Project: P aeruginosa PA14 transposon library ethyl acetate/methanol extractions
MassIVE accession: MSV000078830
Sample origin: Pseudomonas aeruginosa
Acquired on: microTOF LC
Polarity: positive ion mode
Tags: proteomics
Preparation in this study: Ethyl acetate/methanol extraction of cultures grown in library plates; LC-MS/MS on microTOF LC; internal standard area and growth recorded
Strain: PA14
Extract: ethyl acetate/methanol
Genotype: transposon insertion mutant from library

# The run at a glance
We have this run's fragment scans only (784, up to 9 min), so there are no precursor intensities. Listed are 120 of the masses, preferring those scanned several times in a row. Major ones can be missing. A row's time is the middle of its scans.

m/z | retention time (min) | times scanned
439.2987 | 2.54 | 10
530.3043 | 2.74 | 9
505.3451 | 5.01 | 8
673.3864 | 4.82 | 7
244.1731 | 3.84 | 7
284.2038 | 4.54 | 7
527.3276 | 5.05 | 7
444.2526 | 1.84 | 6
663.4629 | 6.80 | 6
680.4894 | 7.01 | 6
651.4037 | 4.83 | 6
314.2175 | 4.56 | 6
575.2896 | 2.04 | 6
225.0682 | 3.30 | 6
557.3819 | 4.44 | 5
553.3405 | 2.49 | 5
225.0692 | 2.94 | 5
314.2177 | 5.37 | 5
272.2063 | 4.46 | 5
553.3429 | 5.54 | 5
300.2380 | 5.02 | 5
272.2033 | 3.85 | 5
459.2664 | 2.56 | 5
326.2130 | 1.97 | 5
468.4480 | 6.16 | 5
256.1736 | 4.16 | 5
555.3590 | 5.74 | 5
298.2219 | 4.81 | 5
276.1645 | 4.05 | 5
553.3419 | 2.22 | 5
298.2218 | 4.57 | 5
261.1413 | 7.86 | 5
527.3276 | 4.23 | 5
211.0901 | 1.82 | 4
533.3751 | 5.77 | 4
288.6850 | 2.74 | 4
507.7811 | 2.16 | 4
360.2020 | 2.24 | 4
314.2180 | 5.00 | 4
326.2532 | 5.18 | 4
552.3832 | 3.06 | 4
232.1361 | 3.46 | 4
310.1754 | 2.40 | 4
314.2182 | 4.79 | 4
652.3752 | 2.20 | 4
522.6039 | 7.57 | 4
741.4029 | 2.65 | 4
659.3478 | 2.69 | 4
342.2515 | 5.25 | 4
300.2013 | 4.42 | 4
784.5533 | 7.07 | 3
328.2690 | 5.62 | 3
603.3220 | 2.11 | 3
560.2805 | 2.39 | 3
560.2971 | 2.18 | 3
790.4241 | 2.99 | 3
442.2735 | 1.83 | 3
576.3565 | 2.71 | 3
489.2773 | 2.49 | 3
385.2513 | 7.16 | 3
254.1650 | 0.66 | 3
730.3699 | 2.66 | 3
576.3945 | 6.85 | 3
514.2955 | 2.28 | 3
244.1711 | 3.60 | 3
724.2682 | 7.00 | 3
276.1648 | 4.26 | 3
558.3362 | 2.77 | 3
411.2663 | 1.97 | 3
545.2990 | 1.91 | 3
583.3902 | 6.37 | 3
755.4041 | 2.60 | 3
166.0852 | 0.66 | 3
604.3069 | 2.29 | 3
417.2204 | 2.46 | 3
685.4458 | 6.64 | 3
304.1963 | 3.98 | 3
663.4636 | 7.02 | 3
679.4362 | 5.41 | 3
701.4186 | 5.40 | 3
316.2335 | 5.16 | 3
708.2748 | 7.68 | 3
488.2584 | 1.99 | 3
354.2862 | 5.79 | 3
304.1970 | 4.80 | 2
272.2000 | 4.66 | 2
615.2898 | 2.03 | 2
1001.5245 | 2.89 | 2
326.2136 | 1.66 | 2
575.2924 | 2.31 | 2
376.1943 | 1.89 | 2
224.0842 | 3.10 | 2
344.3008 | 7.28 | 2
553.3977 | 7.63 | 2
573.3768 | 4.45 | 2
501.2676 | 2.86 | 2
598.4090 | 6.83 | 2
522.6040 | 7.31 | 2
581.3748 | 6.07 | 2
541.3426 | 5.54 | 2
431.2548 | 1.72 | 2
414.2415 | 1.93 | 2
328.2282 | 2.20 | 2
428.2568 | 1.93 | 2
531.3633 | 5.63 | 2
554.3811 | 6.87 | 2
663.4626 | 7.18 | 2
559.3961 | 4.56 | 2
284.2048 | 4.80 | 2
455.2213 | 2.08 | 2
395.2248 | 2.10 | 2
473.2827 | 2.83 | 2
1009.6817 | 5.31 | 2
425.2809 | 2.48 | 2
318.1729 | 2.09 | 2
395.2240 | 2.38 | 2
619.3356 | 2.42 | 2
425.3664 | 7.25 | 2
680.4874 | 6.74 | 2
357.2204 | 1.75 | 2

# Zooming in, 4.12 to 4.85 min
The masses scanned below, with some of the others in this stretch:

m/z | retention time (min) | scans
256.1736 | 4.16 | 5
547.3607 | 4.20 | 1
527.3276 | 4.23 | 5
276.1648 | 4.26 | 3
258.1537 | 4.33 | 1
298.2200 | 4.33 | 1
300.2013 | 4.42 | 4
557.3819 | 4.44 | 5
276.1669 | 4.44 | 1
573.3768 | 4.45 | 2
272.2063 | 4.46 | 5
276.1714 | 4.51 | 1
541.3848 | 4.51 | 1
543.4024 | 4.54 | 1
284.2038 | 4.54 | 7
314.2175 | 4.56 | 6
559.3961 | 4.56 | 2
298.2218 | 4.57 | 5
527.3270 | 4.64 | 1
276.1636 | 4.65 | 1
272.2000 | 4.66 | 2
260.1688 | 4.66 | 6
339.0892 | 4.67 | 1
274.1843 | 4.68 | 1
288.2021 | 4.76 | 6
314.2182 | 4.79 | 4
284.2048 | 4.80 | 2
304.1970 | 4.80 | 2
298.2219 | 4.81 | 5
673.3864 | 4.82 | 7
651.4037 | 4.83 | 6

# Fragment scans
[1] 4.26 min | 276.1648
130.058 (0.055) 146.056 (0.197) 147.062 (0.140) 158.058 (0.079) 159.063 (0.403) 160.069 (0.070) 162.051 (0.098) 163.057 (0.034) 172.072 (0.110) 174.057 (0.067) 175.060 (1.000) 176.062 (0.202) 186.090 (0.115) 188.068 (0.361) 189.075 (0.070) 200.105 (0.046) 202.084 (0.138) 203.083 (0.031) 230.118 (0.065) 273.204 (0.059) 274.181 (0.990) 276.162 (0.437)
Reads as calcium adduct ion (CaC15H26NO+). A better scan would help confirm this. Confidence 0.67.

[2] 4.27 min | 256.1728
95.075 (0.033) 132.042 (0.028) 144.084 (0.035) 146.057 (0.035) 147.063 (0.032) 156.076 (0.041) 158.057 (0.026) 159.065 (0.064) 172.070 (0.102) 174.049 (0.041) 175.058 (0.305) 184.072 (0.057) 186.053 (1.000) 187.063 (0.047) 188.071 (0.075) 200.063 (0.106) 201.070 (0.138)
Tentative composition C17H22NO+. Some main peaks are unassigned, so the spectrum may be mixed.

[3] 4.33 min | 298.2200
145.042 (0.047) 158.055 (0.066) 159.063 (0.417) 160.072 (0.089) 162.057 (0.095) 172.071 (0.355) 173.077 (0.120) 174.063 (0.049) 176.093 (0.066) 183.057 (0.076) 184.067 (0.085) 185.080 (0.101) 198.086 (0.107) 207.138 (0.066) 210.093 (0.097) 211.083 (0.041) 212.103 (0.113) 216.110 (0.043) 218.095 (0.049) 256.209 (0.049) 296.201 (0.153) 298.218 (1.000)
Tentative composition C20H28NO+. Some main peaks are unassigned, so the spectrum may be mixed.

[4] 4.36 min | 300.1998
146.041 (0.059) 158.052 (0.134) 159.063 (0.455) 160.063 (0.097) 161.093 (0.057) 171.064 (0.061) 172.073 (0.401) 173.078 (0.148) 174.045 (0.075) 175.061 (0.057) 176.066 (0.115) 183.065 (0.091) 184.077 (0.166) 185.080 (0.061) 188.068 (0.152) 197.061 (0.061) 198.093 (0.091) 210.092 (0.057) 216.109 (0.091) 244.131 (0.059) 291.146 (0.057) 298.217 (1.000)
Tentative composition C19H26NO2+. A better scan would help confirm this. Some main peaks are unassigned, so the spectrum may be mixed.

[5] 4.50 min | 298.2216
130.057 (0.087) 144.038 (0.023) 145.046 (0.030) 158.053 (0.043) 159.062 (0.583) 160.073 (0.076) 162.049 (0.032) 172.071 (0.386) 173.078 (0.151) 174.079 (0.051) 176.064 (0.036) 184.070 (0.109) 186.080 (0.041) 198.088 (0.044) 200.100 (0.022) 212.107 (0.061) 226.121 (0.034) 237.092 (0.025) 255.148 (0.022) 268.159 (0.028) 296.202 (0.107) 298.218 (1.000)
Likely formula C20H27NO ([M+H]+, ion C20H28NO+). Some main peaks are unassigned, so the spectrum may be mixed.

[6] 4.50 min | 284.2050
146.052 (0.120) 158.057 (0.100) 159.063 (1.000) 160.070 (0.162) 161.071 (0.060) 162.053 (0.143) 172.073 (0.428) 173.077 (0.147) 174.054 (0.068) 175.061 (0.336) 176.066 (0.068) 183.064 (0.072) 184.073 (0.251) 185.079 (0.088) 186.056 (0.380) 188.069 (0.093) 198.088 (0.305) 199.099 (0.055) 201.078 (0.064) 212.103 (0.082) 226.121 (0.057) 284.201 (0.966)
Tentative composition C19H26NO+. A better scan would help confirm this. Some main peaks are unassigned, so the spectrum may be mixed.

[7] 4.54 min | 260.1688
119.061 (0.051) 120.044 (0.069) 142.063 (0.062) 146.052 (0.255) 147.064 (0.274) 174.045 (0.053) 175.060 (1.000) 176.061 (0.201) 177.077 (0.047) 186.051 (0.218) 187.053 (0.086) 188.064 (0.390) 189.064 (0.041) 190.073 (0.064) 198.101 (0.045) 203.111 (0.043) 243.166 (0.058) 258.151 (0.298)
Reads as calcium adduct ion (CaC15H26N+). A better scan would help confirm this. Confidence 0.69.

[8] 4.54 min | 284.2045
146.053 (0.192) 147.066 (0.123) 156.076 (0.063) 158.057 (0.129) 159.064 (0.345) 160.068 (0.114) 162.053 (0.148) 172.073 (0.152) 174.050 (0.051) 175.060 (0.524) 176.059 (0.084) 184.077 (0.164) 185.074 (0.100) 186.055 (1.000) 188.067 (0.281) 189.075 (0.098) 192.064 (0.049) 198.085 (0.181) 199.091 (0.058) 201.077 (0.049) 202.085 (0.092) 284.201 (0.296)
Tentative composition C19H26NO+. A better scan would help confirm this. Some main peaks are unassigned, so the spectrum may be mixed.

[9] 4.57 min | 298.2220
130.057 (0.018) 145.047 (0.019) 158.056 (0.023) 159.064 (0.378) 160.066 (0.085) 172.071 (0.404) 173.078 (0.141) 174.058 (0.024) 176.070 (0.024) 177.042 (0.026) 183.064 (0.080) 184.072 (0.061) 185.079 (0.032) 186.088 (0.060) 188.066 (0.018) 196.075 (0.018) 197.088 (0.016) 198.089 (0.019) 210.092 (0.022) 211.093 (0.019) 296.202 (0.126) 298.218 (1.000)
Tentative composition C20H28NO+.

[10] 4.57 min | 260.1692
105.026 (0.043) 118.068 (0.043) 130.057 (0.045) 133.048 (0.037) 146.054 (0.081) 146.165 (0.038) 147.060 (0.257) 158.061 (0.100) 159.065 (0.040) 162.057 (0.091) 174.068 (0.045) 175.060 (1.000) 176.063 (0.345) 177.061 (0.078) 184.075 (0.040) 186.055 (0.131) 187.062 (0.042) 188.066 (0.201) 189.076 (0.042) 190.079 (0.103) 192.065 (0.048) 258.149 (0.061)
Reads as calcium adduct ion (CaC15H26N+). A better scan would help confirm this. Confidence 0.70.

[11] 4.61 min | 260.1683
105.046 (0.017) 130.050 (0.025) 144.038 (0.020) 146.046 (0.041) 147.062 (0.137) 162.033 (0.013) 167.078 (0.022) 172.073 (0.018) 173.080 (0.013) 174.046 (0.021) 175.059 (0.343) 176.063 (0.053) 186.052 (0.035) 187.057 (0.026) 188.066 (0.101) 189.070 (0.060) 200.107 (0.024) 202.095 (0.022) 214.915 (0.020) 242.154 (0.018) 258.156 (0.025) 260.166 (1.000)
Reads as calcium adduct ion (CaC15H26N+). A better scan would help confirm this. Confidence 0.63.

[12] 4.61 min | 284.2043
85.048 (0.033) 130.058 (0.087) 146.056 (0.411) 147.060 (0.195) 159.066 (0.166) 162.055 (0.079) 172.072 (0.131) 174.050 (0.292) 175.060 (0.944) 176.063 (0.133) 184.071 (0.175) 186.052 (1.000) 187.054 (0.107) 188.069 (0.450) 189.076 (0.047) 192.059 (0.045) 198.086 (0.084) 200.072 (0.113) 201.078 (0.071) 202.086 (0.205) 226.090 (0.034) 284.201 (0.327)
Tentative composition C19H26NO+. A better scan would help confirm this. Some main peaks are unassigned, so the spectrum may be mixed.

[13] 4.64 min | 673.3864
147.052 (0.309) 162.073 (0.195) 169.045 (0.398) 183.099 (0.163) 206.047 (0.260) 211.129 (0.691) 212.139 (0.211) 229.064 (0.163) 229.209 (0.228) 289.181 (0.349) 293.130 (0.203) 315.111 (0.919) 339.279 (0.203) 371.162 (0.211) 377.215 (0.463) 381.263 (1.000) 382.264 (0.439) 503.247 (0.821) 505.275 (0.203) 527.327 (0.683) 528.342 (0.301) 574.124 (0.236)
Likely formula C32H58O13 ([M+Na]+, ion C32H58NaO13+). A better scan would help confirm this. Confidence 0.73.
Structure candidates for C32H58O13 [M+Na]+, most likely first: 0.47 Rha-Rha-C10-C10, CCCCCCCC(CC(=O)O)OC(=O)CC(CCCCCCC)OC1OC(C)C(O)C(O)C1OC1OC(C)C(O)C(O)C1O; 0.04 CCCCCCCC(CC(=O)O)OC(=O)CC(CCCCCCC)OC1OC(C)C(O)C(OC2OC(C)C(O)C(O)C2O)C1O; 0.04 CCCCCCCC(CC(=O)O)OC(=O)CC(CCCCCCC)OC1(OC2OC(C)C(O)C(O)C2O)COC(C)C(O)C1O; 0.03 CCCCCC(C)C(CC(=O)O)OC(=O)CC(OC1OC(C)C(O)C(O)C1OC1OC(C)C(O)C(O)C1O)C(C)CCCCC; 0.42 something else
Assigned peaks: m/z 211.129 C10H20NaO3+; m/z 289.181 C18H25O3+; m/z 527.327 C28H47O9+

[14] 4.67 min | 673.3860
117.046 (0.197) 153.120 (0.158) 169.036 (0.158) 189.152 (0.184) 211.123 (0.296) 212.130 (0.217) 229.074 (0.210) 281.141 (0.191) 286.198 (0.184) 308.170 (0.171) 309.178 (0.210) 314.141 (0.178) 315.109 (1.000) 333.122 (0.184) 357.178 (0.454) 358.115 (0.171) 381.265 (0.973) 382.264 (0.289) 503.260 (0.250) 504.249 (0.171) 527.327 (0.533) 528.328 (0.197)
Tentative composition C32H58NaO13+. A better scan would help confirm this. Confidence 0.70.
Structure candidates for C32H58O13 [M+Na]+, most likely first: 0.41 Rha-Rha-C10-C10, CCCCCCCC(CC(=O)O)OC(=O)CC(CCCCCCC)OC1OC(C)C(O)C(O)C1OC1OC(C)C(O)C(O)C1O; 0.03 CCCCCCCC(CC(=O)O)OC(=O)CC(CCCCCCC)OC1OC(C)C(O)C(OC2OC(C)C(O)C(O)C2O)C1O; 0.03 CCCCCCCC(CC(=O)O)OC(=O)CC(CCCCCCC)OC1(OC2OC(C)C(O)C(O)C2O)COC(C)C(O)C1O; 0.03 CCCCCC(C)C(CC(=O)O)OC(=O)CC(OC1OC(C)C(O)C(O)C1OC1OC(C)C(O)C(O)C1O)C(C)CCCCC; 0.50 something else
Assigned peaks: m/z 281.141 C15H21O5+; m/z 315.109 C14H19O8+; m/z 357.178 C14H29O10+; m/z 527.327 C28H47O9+

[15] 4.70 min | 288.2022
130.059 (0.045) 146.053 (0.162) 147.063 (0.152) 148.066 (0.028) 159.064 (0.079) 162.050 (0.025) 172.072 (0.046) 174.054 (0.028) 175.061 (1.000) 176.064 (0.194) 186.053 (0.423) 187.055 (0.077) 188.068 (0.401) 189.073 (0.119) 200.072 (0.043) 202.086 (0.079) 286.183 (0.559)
Reads as calcium adduct ion (CaC17H30N+). Confidence 0.56.

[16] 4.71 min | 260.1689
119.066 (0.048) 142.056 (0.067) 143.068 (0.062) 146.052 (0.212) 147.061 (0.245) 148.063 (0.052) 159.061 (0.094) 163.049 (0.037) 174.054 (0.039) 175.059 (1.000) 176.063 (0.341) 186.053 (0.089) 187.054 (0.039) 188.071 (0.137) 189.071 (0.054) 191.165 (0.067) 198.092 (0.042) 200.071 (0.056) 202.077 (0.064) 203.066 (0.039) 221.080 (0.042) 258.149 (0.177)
Reads as calcium adduct ion (CaC15H26N+). A better scan would help confirm this. Confidence 0.70.

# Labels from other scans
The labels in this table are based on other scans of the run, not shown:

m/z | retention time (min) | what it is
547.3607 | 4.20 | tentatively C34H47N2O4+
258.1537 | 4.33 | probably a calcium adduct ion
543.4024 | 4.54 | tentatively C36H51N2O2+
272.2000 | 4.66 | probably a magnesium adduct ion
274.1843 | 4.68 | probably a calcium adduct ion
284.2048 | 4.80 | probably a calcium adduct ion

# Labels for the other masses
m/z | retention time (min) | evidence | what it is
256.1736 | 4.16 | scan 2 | tentatively C17H22NO+ (the spectrum may be mixed)
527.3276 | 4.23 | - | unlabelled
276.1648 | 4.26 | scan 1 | probably a calcium adduct ion
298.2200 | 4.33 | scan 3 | tentatively C20H28NO+ (the spectrum may be mixed)
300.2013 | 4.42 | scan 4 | tentatively C19H26NO2+ (the spectrum may be mixed)
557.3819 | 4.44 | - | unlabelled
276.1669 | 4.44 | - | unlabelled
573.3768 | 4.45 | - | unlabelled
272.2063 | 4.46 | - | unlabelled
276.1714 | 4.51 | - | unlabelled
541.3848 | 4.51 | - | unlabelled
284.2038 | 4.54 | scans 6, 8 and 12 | tentatively C19H26NO+ (the spectrum may be mixed)
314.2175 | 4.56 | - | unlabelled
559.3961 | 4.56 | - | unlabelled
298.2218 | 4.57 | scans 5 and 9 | probably C20H27NO [M+H]+ (the spectrum may be mixed)
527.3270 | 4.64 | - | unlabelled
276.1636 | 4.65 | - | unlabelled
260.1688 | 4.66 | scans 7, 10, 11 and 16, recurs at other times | probably a calcium adduct ion (perhaps background, or a peak's tail)
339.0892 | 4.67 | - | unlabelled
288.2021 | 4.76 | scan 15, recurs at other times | probably a calcium adduct ion (perhaps background, or a peak's tail)
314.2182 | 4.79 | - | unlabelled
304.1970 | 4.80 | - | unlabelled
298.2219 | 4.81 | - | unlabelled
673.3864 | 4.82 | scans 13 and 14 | probably C32H58O13 [M+Na]+
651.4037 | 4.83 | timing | probably [M+H]+ of the molecule that gives 673.3864 (C32H58O13)

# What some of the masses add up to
- At 4.82 min, 2 masses probably come from one molecule, C32H58O13: 673.3864 [M+Na]+ and 651.4037 [M+H]+.